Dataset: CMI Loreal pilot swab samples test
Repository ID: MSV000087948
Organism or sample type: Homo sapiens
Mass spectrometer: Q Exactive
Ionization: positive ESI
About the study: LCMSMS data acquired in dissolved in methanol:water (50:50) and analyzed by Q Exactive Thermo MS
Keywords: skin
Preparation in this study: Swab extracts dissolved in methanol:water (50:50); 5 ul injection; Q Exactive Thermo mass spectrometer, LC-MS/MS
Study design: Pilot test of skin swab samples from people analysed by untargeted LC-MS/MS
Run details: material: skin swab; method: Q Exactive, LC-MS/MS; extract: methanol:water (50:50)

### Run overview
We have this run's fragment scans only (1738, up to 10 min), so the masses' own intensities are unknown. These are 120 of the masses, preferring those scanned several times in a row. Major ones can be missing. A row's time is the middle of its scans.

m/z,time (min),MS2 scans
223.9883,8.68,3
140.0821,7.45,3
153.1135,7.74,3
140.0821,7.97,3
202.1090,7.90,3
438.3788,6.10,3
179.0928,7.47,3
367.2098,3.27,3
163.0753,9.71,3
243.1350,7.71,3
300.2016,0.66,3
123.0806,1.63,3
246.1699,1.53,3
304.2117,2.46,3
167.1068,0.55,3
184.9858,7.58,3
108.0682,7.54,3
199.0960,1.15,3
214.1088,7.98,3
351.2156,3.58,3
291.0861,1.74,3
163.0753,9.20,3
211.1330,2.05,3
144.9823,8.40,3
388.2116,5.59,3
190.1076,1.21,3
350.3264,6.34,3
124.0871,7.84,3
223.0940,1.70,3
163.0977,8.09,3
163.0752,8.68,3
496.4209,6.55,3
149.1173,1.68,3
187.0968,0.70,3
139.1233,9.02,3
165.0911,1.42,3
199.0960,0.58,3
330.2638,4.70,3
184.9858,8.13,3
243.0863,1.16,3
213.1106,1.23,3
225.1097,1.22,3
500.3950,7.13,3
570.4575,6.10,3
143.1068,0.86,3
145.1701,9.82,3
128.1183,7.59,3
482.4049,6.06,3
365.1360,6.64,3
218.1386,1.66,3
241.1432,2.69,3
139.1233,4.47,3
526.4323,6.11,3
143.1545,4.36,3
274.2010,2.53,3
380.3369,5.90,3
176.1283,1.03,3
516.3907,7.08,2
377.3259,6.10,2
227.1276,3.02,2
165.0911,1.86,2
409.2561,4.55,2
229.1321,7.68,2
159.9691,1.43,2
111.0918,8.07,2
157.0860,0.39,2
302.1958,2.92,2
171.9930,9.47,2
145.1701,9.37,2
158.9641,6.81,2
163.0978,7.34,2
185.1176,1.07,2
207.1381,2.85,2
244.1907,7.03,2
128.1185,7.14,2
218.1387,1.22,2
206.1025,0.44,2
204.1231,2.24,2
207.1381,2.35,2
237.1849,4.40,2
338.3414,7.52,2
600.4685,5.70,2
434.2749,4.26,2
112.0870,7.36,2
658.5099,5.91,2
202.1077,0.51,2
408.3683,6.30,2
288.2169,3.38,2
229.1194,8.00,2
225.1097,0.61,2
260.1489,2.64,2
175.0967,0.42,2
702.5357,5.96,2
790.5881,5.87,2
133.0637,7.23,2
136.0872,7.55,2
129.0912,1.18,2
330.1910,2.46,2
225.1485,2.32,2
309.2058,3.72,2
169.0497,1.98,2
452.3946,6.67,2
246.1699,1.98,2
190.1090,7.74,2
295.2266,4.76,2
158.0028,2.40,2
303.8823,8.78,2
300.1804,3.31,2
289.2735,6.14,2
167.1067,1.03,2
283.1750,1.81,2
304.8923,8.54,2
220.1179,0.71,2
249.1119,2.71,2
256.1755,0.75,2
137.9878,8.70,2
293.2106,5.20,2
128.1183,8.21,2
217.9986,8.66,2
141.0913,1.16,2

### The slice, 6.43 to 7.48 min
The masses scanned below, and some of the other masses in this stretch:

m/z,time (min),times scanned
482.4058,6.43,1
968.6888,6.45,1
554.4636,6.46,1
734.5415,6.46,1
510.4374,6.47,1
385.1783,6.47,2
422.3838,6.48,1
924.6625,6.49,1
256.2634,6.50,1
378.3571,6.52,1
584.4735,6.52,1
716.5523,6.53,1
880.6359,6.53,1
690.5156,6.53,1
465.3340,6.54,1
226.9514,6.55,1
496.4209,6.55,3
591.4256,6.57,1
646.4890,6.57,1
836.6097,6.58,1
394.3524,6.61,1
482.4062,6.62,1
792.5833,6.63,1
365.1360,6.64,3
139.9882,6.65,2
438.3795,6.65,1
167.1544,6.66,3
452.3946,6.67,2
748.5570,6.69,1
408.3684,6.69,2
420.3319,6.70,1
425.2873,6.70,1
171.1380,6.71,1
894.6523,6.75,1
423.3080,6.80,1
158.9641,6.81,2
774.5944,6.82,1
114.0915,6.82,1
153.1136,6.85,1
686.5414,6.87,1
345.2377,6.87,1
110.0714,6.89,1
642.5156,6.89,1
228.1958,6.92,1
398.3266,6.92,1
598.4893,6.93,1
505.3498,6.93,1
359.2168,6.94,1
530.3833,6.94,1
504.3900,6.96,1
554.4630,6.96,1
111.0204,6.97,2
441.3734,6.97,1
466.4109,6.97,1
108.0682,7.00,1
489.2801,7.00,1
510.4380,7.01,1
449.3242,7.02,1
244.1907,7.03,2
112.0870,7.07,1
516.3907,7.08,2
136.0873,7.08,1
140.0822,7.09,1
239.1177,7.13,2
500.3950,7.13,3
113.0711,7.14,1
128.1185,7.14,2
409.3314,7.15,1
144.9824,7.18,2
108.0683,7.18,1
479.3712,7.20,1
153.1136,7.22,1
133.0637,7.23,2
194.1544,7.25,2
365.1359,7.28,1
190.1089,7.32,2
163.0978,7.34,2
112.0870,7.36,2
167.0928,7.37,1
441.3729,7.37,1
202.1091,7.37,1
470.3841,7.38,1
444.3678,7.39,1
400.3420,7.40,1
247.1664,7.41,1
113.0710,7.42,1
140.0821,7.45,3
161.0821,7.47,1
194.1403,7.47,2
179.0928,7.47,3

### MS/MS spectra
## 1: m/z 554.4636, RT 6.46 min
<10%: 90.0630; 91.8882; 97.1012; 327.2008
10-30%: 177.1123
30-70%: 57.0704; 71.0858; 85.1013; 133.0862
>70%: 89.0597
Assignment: Ion C29H64NO8+, likely [M+NH4]+ of C29H60O8; structure open.
Annotated peaks: 327.2008 = C14H31O8+; 97.1012 = C7H13+; 85.1013 = C6H13+; 71.0858 = C5H11+; 57.0704 = C4H9+
Structure candidates for C29H60O8 [M+NH4]+, most likely first: CCCCCCCCCCCCCCCOCCOCCOCCOCCOCCOCCOCCO 0.56; not listed 0.44

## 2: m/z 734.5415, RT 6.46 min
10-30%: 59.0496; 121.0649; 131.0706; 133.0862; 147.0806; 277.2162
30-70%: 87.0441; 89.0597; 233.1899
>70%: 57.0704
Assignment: Ion C39H76NO11+, likely [M+NH4]+ of C39H72O11; structure open.
Annotated peaks: 277.2162 = C18H29O2+; 233.1899 = C16H25O+; 147.0806 = C10H11O+; 131.0706 = C6H11O3+; 121.0649 = C8H9O+; 87.0441 = C4H7O2+; 59.0496 = C3H7O+; 57.0704 = C4H9+

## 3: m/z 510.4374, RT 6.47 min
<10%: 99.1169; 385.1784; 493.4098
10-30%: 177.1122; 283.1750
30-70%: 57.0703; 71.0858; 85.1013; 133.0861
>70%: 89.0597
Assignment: Ion C27H60NO7+, likely [M+NH4]+ of C27H56O7; structure open. Likely class: Organooxygen compounds.
Annotated peaks: 493.4098 = C27H57O7+ (loss of NH3); 283.1750 = C12H27O7+; 99.1169 = C7H15+; 85.1013 = C6H13+; 71.0858 = C5H11+; 57.0703 = C4H9+
Structure candidates for C27H56O7 [M+NH4]+, most likely first: CCCCCCCCCCCCCCCOCCOCCOCCOCCOCCOCCO 0.53; not listed 0.47

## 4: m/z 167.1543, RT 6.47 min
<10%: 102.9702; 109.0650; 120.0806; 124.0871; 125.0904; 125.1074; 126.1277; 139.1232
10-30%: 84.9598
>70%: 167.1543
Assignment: Ion formula probably C10H19N2+. The call may need more than this one scan.

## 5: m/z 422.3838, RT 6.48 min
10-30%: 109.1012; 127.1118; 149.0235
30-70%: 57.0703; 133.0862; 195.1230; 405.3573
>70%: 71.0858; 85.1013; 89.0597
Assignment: Ion C23H52NO5+, likely [M+NH4]+ of C23H48O5; structure open.
Annotated peaks: 405.3573 = C23H49O5+ (loss of NH3); 195.1230 = C8H19O5+; 127.1118 = C8H15O+; 109.1012 = C8H13+; 85.1013 = C6H13+; 71.0858 = C5H11+; 57.0703 = C4H9+

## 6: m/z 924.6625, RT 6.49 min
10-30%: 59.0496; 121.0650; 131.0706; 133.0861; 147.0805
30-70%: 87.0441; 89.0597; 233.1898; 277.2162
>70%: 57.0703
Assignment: Ion formula probably C48H94NO15+.
Annotated peaks: 277.2162 = C18H29O2+; 233.1898 = C16H25O+; 147.0805 = C10H11O+; 133.0861 = C6H13O3+; 131.0706 = C6H11O3+; 121.0650 = C8H9O+; 89.0597 = C4H9O2+; 87.0441 = C4H7O2+; 59.0496 = C3H7O+; 57.0703 = C4H9+

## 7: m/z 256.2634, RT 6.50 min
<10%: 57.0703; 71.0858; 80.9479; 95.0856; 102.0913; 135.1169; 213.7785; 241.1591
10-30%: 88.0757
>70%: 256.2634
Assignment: Ion C16H34NO+, likely [M+H]+ of C16H33NO; structure open.
Annotated peaks: 256.2634 = precursor; 135.1169 = C10H15+; 102.0913 = C5H12NO+; 95.0856 = C7H11+; 88.0757 = C4H10NO+; 71.0858 = C5H11+; 57.0703 = C4H9+
Structure candidates for C16H33NO [M+H]+, most likely first: Palmitamide, CCCCCCCCCCCCCCCC(N)=O 0.31; 4-Dodecylmorpholine, CCCCCCCCCCCCN1CCOCC1 0.05; not listed 0.64

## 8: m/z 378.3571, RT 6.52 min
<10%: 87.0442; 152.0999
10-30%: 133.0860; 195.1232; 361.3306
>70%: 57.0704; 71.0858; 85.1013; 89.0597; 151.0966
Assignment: Tentatively 2-[2-(2-pentadecoxyethoxy)ethoxy]ethanol, CCCCCCCCCCCCCCCOCCOCCOCCO or a related isomer (C21H44O4, [M+NH4]+).
Annotated peaks: 361.3306 = C21H45O4+ (loss of NH3); 151.0966 = C6H15O4+; 87.0442 = C4H7O2+; 85.1013 = C6H13+; 71.0858 = C5H11+; 57.0704 = C4H9+
Structure candidates for C21H44O4 [M+NH4]+, most likely first: 2-[2-(2-pentadecoxyethoxy)ethoxy]ethanol, CCCCCCCCCCCCCCCOCCOCCOCCO 0.29; not listed 0.71

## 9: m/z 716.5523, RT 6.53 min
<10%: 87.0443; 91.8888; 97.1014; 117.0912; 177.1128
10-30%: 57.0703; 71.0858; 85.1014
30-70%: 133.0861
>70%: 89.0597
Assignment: Tentatively CCCCCCCCCCCCCCOCCOCCOCCOCCOCCOCCOCCOCCOCCOCCOCCO or a related isomer (C36H74O12, [M+NH4]+).
Annotated peaks: 177.1128 = C8H17O4+; 133.0861 = C6H13O3+; 117.0912 = C6H13O2+; 97.1014 = C7H13+; 89.0597 = C4H9O2+; 87.0443 = C4H7O2+; 85.1014 = C6H13+; 71.0858 = C5H11+; 57.0703 = C4H9+

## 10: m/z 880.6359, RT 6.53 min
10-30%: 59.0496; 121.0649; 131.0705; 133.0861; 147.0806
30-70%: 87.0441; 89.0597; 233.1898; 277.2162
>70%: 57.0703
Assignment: Small ions: 133.0861 C6H13O3+, 131.0705 C6H11O3+, 121.0649 C8H9O+, 89.0597 C4H9O2+, 87.0441 C4H7O2+, 59.0496 C3H7O+, 57.0703 C4H9+.

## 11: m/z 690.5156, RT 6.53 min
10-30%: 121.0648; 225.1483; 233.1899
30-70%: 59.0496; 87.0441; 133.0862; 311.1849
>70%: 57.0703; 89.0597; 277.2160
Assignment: Ion C37H72NO10+, likely [M+NH4]+ of C37H68O10; structure open.
Annotated peaks: 311.1849 = C17H27O5+; 277.2160 = C18H29O2+; 233.1899 = C16H25O+; 225.1483 = C13H21O3+; 121.0648 = C8H9O+; 87.0441 = C4H7O2+; 59.0496 = C3H7O+; 57.0703 = C4H9+

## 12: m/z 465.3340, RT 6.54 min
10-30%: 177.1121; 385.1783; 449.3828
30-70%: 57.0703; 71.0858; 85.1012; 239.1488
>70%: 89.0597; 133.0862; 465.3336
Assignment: Composition C29H46NaO3+; not identified further. This ion alone may not settle the call.
Annotated peaks: 465.3336 = precursor; 85.1012 = C6H13+; 71.0858 = C5H11+; 57.0703 = C4H9+

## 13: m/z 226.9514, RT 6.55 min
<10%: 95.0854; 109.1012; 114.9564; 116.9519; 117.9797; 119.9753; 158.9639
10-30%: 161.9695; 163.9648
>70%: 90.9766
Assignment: Likely salt cluster ion.

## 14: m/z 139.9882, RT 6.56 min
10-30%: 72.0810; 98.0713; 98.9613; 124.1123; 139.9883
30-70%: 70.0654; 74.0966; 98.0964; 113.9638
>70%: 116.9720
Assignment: Likely inorganic or metal-containing ion.

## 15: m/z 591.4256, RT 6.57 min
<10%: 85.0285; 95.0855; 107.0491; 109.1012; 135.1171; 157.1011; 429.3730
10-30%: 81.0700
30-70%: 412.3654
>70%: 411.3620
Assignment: Tentatively CCC(CCC(C)C1CCC2C3C(=O)C=C4CC(OC5OC(CO)C(O)C(O)C5O)CCC4(C)C3CCC12C)C(C)C or a related isomer (C35H58O7, [M+H]+).
Annotated peaks: 411.3620 = C29H47O+; 157.1011 = C12H13+; 107.0491 = C7H7O+; 95.0855 = C7H11+; 81.0700 = C6H9+

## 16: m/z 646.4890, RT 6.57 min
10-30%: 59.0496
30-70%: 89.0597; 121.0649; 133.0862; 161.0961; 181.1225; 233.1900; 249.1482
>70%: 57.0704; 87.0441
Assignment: Ion C35H68NO9+, likely [M+NH4]+ of C35H64O9; structure open.
Annotated peaks: 249.1482 = C15H21O3+; 233.1900 = C16H25O+; 181.1225 = C11H17O2+; 161.0961 = C11H13O+; 121.0649 = C8H9O+; 87.0441 = C4H7O2+; 59.0496 = C3H7O+; 57.0704 = C4H9+

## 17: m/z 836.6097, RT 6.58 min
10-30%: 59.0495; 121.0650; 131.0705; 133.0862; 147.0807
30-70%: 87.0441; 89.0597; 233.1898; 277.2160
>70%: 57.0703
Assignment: Small ions: 133.0862 C6H13O3+, 131.0705 C6H11O3+, 121.0650 C8H9O+, 89.0597 C4H9O2+, 87.0441 C4H7O2+, 59.0495 C3H7O+, 57.0703 C4H9+.

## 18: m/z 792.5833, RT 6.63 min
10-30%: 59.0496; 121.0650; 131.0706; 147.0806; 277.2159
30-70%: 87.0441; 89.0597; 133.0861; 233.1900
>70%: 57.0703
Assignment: Ion C42H82NO12+, likely [M+NH4]+ of C42H78O12; structure open. A better scan would help confirm this.
Annotated peaks: 277.2159 = C18H29O2+; 233.1900 = C16H25O+; 147.0806 = C10H11O+; 131.0706 = C6H11O3+; 121.0650 = C8H9O+; 87.0441 = C4H7O2+; 59.0496 = C3H7O+; 57.0703 = C4H9+

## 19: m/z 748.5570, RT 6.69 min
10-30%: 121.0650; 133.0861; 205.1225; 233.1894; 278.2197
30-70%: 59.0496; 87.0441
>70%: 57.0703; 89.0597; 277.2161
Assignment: Ion C40H78NO11+, likely [M+NH4]+ of C40H74O11; structure open.
Annotated peaks: 277.2161 = C18H29O2+; 233.1894 = C16H25O+; 205.1225 = C13H17O2+; 121.0650 = C8H9O+; 87.0441 = C4H7O2+; 59.0496 = C3H7O+; 57.0703 = C4H9+

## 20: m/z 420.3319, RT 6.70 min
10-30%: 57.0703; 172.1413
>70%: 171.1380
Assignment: [M+NH4]+ of C22H42O6, probably Triethylene glycol bis(2-ethylhexanoate), CCCCC(CC)C(=O)OCCOCCOCCOC(=O)C(CC)CCCC.
Annotated peaks: 171.1380 = C10H19O2+ (piece *CCOC(=O)C(CC)CCCC); 57.0703 = C4H9+ (piece *CCCC)
Structure candidates for C22H42O6 [M+NH4]+, most likely first: Triethylene glycol bis(2-ethylhexanoate), CCCCC(CC)C(=O)OCCOCCOCCOC(=O)C(CC)CCCC 0.86; not listed 0.14

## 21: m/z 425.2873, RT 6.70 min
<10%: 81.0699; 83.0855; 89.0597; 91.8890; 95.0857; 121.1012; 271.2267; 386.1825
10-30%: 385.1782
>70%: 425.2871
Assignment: Elutes with scan 20, and together they fit one molecule, C22H42O6, as [M+NH4]+ there and [M+Na]+ here. So this ion is probably C22H42NaO6+.

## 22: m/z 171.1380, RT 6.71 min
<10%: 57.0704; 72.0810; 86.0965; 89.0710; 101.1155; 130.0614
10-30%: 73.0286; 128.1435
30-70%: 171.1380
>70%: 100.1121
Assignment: Ion formula probably C10H19O2+. Some main peaks are unassigned, so the spectrum may be mixed.

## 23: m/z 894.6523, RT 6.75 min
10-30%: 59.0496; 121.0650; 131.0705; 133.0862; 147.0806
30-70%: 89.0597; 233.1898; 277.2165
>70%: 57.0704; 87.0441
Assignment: Small ions: 133.0862 C6H13O3+, 131.0705 C6H11O3+, 121.0650 C8H9O+, 89.0597 C4H9O2+, 87.0441 C4H7O2+, 59.0496 C3H7O+, 57.0704 C4H9+.

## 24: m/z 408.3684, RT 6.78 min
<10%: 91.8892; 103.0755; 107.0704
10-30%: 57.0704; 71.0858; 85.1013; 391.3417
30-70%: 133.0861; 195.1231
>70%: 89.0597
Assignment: Tentatively 2-[2-[2-(2-tetradecoxyethoxy)ethoxy]ethoxy]ethanol, CCCCCCCCCCCCCCOCCOCCOCCOCCO or a related isomer (C22H46O5, [M+NH4]+). Likely class: Organooxygen compounds.
Annotated peaks: 391.3417 = C22H47O5+ (loss of NH3); 195.1231 = C8H19O5+; 107.0704 = C4H11O3+; 103.0755 = C5H11O2+; 85.1013 = C6H13+; 71.0858 = C5H11+; 57.0704 = C4H9+

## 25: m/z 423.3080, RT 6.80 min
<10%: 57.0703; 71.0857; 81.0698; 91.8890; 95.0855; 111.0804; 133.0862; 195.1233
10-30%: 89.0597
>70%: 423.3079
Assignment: Small ions: 133.0862 C6H13O3+, 111.0804 C7H11O+, 95.0855 C7H11+, 89.0597 C4H9O2+, 81.0698 C6H9+, 71.0857 C5H11+, 57.0703 C4H9+.

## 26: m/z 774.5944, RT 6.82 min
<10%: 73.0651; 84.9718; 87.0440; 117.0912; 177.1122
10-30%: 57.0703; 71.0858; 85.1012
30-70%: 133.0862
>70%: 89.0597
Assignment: Tentatively CCCCCCCCCCCCCCCOCCOCCOCCOCCOCCOCCOCCOCCOCCOCCOCCOCCO or a related isomer (C39H80O13, [M+NH4]+). Likely class: Organooxygen compounds.
Annotated peaks: 177.1122 = C8H17O4+; 133.0862 = C6H13O3+; 117.0912 = C6H13O2+; 89.0597 = C4H9O2+; 87.0440 = C4H7O2+; 85.1012 = C6H13+; 73.0651 = C4H9O+; 71.0858 = C5H11+; 57.0703 = C4H9+

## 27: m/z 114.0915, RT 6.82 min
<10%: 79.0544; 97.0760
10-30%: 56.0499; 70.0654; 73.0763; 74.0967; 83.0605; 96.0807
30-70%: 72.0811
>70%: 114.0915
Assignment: Ion C6H12NO+, likely [M+H]+ of C6H11NO; structure open.
Annotated peaks: 114.0915 = precursor; 96.0807 = C6H10N+ (loss of H2O); 79.0544 = C6H7+ (loss of H2O + NH3); 72.0811 = C4H10N+ (loss of C2H2O); 70.0654 = C4H8N+ (loss of C2H4O); 56.0499 = C3H6N+ (loss of C3H6O)

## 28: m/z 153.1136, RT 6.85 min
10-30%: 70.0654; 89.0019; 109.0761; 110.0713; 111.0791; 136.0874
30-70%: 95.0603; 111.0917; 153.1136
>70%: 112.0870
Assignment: Composition C7H13N4+; not identified further.
Annotated peaks: 153.1136 = precursor; 136.0874 = C7H10N3+ (loss of NH3); 112.0870 = C5H10N3+ (loss of C2H3N); 111.0917 = C6H11N2+ (loss of CH2N2); 110.0713 = C5H8N3+ (loss of C2H5N); 109.0761 = C6H9N2+ (loss of CH4N2); 95.0603 = C5H7N2+ (loss of C2H6N2); 70.0654 = C4H8N+ (loss of C3H5N3)

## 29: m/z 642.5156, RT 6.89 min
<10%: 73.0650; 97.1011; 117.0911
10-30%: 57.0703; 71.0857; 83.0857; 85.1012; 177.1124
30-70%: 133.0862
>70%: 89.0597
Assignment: Ion C33H72NO10+, likely [M+NH4]+ of C33H68O10; structure open. Likely class: Organooxygen compounds.
Annotated peaks: 177.1124 = C8H17O4+; 133.0862 = C6H13O3+; 117.0911 = C6H13O2+; 97.1011 = C7H13+; 89.0597 = C4H9O2+; 85.1012 = C6H13+; 83.0857 = C6H11+; 73.0650 = C4H9O+; 71.0857 = C5H11+; 57.0703 = C4H9+

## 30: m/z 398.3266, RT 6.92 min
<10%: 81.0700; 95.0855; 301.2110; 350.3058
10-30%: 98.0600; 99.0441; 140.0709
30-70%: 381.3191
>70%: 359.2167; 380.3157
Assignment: Composition C23H44NO4+; not identified further.
Annotated peaks: 380.3157 = C23H42NO3+ (loss of H2O); 350.3058 = C22H40NO2+ (loss of CH4O2); 140.0709 = C7H10NO2+; 99.0441 = C5H7O2+; 98.0600 = C5H8NO+; 95.0855 = C7H11+; 81.0700 = C6H9+

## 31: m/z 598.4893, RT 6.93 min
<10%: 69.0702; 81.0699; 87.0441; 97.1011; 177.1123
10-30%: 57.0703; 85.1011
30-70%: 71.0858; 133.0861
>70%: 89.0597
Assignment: Ion C31H68NO9+, likely [M+NH4]+ of C31H64O9; structure open. Likely class: Organooxygen compounds.
Annotated peaks: 97.1011 = C7H13+; 87.0441 = C4H7O2+; 85.1011 = C6H13+; 81.0699 = C6H9+; 71.0858 = C5H11+; 69.0702 = C5H9+; 57.0703 = C4H9+

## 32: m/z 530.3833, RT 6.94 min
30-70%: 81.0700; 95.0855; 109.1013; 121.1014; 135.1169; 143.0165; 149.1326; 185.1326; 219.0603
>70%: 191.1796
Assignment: Ion C32H52NO5+, likely [M+NH4]+ of C32H48O5; structure open. Likely class: Prenol lipids.
Annotated peaks: 191.1796 = C14H23+; 185.1326 = C14H17+; 149.1326 = C11H17+; 135.1169 = C10H15+; 121.1014 = C9H13+; 109.1013 = C8H13+; 95.0855 = C7H11+; 81.0700 = C6H9+

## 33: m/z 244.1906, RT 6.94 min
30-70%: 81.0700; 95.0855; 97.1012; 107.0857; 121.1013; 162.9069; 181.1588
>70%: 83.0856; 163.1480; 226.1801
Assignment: Level 3: related to the [M+H]+ ion of Brassylic acid, O=C(O)CCCCCCCCCCCC(=O)O, with +HN -O (-0.9840 Da). 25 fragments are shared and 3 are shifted. Formula C13H25NO3, [M+H]+. Most simply O replaced by NH (such as acid to amide), position undetermined. The scaffold is a hypothesis.
Annotated peaks: 226.1801 = C13H24NO2+ (loss of H2O); 181.1588 = C12H21O+ (loss of CH5NO2); 163.1480 = C12H19+; 121.1013 = C9H13+; 107.0857 = C8H11+; 97.1012 = C7H13+; 95.0855 = C7H11+; 83.0856 = C6H11+; 81.0700 = C6H9+

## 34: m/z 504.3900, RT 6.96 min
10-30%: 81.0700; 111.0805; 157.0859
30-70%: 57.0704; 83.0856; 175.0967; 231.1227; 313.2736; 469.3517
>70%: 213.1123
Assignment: Ion C27H54NO7+, likely [M+NH4]+ of C27H50O7; structure open. Likely class: Glycerolipids.
Annotated peaks: 469.3517 = C27H49O6+ (loss of H2O + NH3); 313.2736 = C19H37O3+; 231.1227 = C11H19O5+; 213.1123 = C11H17O4+; 175.0967 = C8H15O4+; 157.0859 = C8H13O3+; 111.0805 = C7H11O+; 83.0856 = C6H11+; 81.0700 = C6H9+; 57.0704 = C4H9+

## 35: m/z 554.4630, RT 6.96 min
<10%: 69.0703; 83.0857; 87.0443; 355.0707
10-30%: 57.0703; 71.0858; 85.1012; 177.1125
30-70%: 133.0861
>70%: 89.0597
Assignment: Ion C29H64NO8+, likely [M+NH4]+ of C29H60O8; structure open. Likely class: Organooxygen compounds.
Annotated peaks: 87.0443 = C4H7O2+; 85.1012 = C6H13+; 83.0857 = C6H11+; 71.0858 = C5H11+; 69.0703 = C5H9+; 57.0703 = C4H9+

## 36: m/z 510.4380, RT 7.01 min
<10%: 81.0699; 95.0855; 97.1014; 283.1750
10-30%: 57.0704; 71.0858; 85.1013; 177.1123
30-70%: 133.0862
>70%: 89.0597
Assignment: Tentatively CCCCCCCCCCCCCCCOCCOCCOCCOCCOCCOCCO or a related isomer (C27H56O7, [M+NH4]+).
Annotated peaks: 283.1750 = C12H27O7+; 97.1014 = C7H13+; 95.0855 = C7H11+; 85.1013 = C6H13+; 81.0699 = C6H9+; 71.0858 = C5H11+; 57.0704 = C4H9+
Structure candidates for C27H56O7 [M+NH4]+, most likely first: CCCCCCCCCCCCCCCOCCOCCOCCOCCOCCOCCO 0.38; not listed 0.62

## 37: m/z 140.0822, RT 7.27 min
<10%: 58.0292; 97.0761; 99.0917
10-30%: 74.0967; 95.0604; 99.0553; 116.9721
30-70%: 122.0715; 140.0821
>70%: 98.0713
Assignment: Ion C6H10N3O+, likely [M+H]+ of C6H9N3O; structure open.
Annotated peaks: 140.0821 = precursor; 122.0715 = C6H8N3+ (loss of H2O); 99.0553 = C4H7N2O+ (loss of C2H3N); 98.0713 = C4H8N3+ (loss of C2H2O); 97.0761 = C5H9N2+ (loss of HNCO); 95.0604 = C5H7N2+ (loss of CH3NO); 58.0292 = C2H4NO+ (loss of C4H6N2)

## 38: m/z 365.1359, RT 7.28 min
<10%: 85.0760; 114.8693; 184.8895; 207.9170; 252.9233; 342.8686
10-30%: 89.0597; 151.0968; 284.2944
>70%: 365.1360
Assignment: Composition C20H22NaO5+; not identified further. This ion alone may not settle the call.

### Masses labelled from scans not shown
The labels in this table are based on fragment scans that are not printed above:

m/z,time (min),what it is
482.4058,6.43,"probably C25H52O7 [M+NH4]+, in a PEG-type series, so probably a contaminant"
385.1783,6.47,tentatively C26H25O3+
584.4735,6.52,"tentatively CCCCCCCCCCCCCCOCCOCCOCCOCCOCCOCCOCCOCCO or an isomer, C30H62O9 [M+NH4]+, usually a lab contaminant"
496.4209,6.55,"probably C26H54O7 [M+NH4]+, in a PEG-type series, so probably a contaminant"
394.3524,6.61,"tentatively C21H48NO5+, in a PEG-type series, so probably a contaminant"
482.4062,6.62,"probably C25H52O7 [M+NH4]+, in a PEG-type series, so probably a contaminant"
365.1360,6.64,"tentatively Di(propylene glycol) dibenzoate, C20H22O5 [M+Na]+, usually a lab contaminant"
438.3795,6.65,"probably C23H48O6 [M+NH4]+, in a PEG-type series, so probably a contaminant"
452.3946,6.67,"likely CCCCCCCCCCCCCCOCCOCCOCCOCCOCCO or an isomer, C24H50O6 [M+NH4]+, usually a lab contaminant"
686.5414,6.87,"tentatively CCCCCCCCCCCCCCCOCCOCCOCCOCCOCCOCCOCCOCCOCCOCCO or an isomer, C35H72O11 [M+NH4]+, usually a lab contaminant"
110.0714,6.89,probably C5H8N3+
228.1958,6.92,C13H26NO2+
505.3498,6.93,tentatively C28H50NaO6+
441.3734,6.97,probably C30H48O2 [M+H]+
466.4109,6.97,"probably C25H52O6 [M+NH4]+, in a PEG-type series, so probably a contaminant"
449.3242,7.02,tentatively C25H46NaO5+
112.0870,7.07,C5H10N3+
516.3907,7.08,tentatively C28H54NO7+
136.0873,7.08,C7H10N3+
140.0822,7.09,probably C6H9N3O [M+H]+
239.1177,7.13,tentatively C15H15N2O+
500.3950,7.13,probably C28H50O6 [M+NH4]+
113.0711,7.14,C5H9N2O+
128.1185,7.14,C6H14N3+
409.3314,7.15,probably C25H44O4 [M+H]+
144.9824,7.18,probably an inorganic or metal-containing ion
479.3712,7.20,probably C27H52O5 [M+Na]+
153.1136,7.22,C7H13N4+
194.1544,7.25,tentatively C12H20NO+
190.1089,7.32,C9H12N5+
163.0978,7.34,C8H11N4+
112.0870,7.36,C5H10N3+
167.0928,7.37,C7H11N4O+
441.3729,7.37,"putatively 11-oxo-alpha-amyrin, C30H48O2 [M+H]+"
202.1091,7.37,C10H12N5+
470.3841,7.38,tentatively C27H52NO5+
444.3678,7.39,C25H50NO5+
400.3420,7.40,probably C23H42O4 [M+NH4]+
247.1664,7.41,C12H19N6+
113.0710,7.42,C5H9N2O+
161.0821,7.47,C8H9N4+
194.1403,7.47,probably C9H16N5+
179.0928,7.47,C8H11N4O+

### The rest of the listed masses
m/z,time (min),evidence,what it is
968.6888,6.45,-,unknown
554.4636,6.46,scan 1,"probably C29H60O8 [M+NH4]+, in a PEG-type series, so probably a contaminant"
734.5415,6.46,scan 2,probably C39H72O11 [M+NH4]+
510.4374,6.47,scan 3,"probably C27H56O7 [M+NH4]+, in a PEG-type series, so probably a contaminant"
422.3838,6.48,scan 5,"probably C23H48O5 [M+NH4]+, in a PEG-type series, so probably a contaminant"
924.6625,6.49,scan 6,tentatively C48H94NO15+
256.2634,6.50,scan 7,probably C16H33NO [M+H]+
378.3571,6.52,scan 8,"tentatively 2-[2-(2-pentadecoxyethoxy)ethoxy]ethanol or an isomer, C21H44O4 [M+NH4]+, usually a lab contaminant"
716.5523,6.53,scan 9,"tentatively CCCCCCCCCCCCCCOCCOCCOCCOCCOCCOCCOCCOCCOCCOCCOCCO or an isomer, C36H74O12 [M+NH4]+, usually a lab contaminant"
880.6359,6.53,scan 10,unknown
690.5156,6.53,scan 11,probably C37H68O10 [M+NH4]+
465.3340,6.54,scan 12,probably C29H46NaO3+
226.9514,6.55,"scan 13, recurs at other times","probably a salt cluster ion (perhaps background, or a peak's tail)"
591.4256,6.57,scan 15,"tentatively CCC(CCC(C)C1CCC2C3C(=O)C=C4CC(OC5OC(CO)C(O)C(O)C5O)CCC4(C)C3CCC12C)C(C)C or an isomer, C35H58O7 [M+H]+"
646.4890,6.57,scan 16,probably C35H64O9 [M+NH4]+
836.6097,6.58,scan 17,unknown
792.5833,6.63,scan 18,probably C42H78O12 [M+NH4]+
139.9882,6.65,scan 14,probably an inorganic or metal-containing ion
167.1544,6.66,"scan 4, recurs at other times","tentatively C10H19N2+ (perhaps background, or a peak's tail)"
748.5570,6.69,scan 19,probably C40H74O11 [M+NH4]+
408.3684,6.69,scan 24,"tentatively 2-[2-[2-(2-tetradecoxyethoxy)ethoxy]ethoxy]ethanol or an isomer, C22H46O5 [M+NH4]+, usually a lab contaminant"
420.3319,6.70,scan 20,"likely Triethylene glycol bis(2-ethylhexanoate), C22H42O6 [M+NH4]+, usually a lab contaminant"
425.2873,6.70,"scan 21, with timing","probably [M+Na]+ of the molecule that gives 420.3319 (likely Triethylene glycol bis(2-ethylhexanoate)), usually a lab contaminant"
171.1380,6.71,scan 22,tentatively C10H19O2+ (the spectrum may be mixed)
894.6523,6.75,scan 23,unknown
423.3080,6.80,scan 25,unknown
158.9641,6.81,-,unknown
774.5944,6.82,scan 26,"tentatively CCCCCCCCCCCCCCCOCCOCCOCCOCCOCCOCCOCCOCCOCCOCCOCCOCCO or an isomer, C39H80O13 [M+NH4]+, usually a lab contaminant"
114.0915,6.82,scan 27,probably C6H11NO [M+H]+
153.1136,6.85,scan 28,C7H13N4+
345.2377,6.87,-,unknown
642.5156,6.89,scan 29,"probably C33H68O10 [M+NH4]+, in a PEG-type series, so probably a contaminant"
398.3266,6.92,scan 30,C23H44NO4+
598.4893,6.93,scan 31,"probably C31H64O9 [M+NH4]+, in a PEG-type series, so probably a contaminant"
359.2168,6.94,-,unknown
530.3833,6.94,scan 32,probably C32H48O5 [M+NH4]+
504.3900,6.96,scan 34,probably C27H50O7 [M+NH4]+
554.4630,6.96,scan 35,"probably C29H60O8 [M+NH4]+, in a PEG-type series, so probably a contaminant"
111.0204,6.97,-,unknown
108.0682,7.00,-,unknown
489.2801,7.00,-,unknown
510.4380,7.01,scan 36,"tentatively CCCCCCCCCCCCCCCOCCOCCOCCOCCOCCOCCO or an isomer, C27H56O7 [M+NH4]+, usually a lab contaminant"
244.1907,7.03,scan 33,probably C13H25NO3 [M+H]+
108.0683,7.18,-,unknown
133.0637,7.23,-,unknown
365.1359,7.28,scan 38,probably C20H22NaO5+
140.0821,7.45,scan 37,probably C6H9N3O [M+H]+

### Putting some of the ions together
- At 6.70 min, 2 masses probably come from one molecule, likely Triethylene glycol bis(2-ethylhexanoate) (C22H42O6), usually a lab contaminant: 420.3319 [M+NH4]+ and 425.2873 [M+Na]+.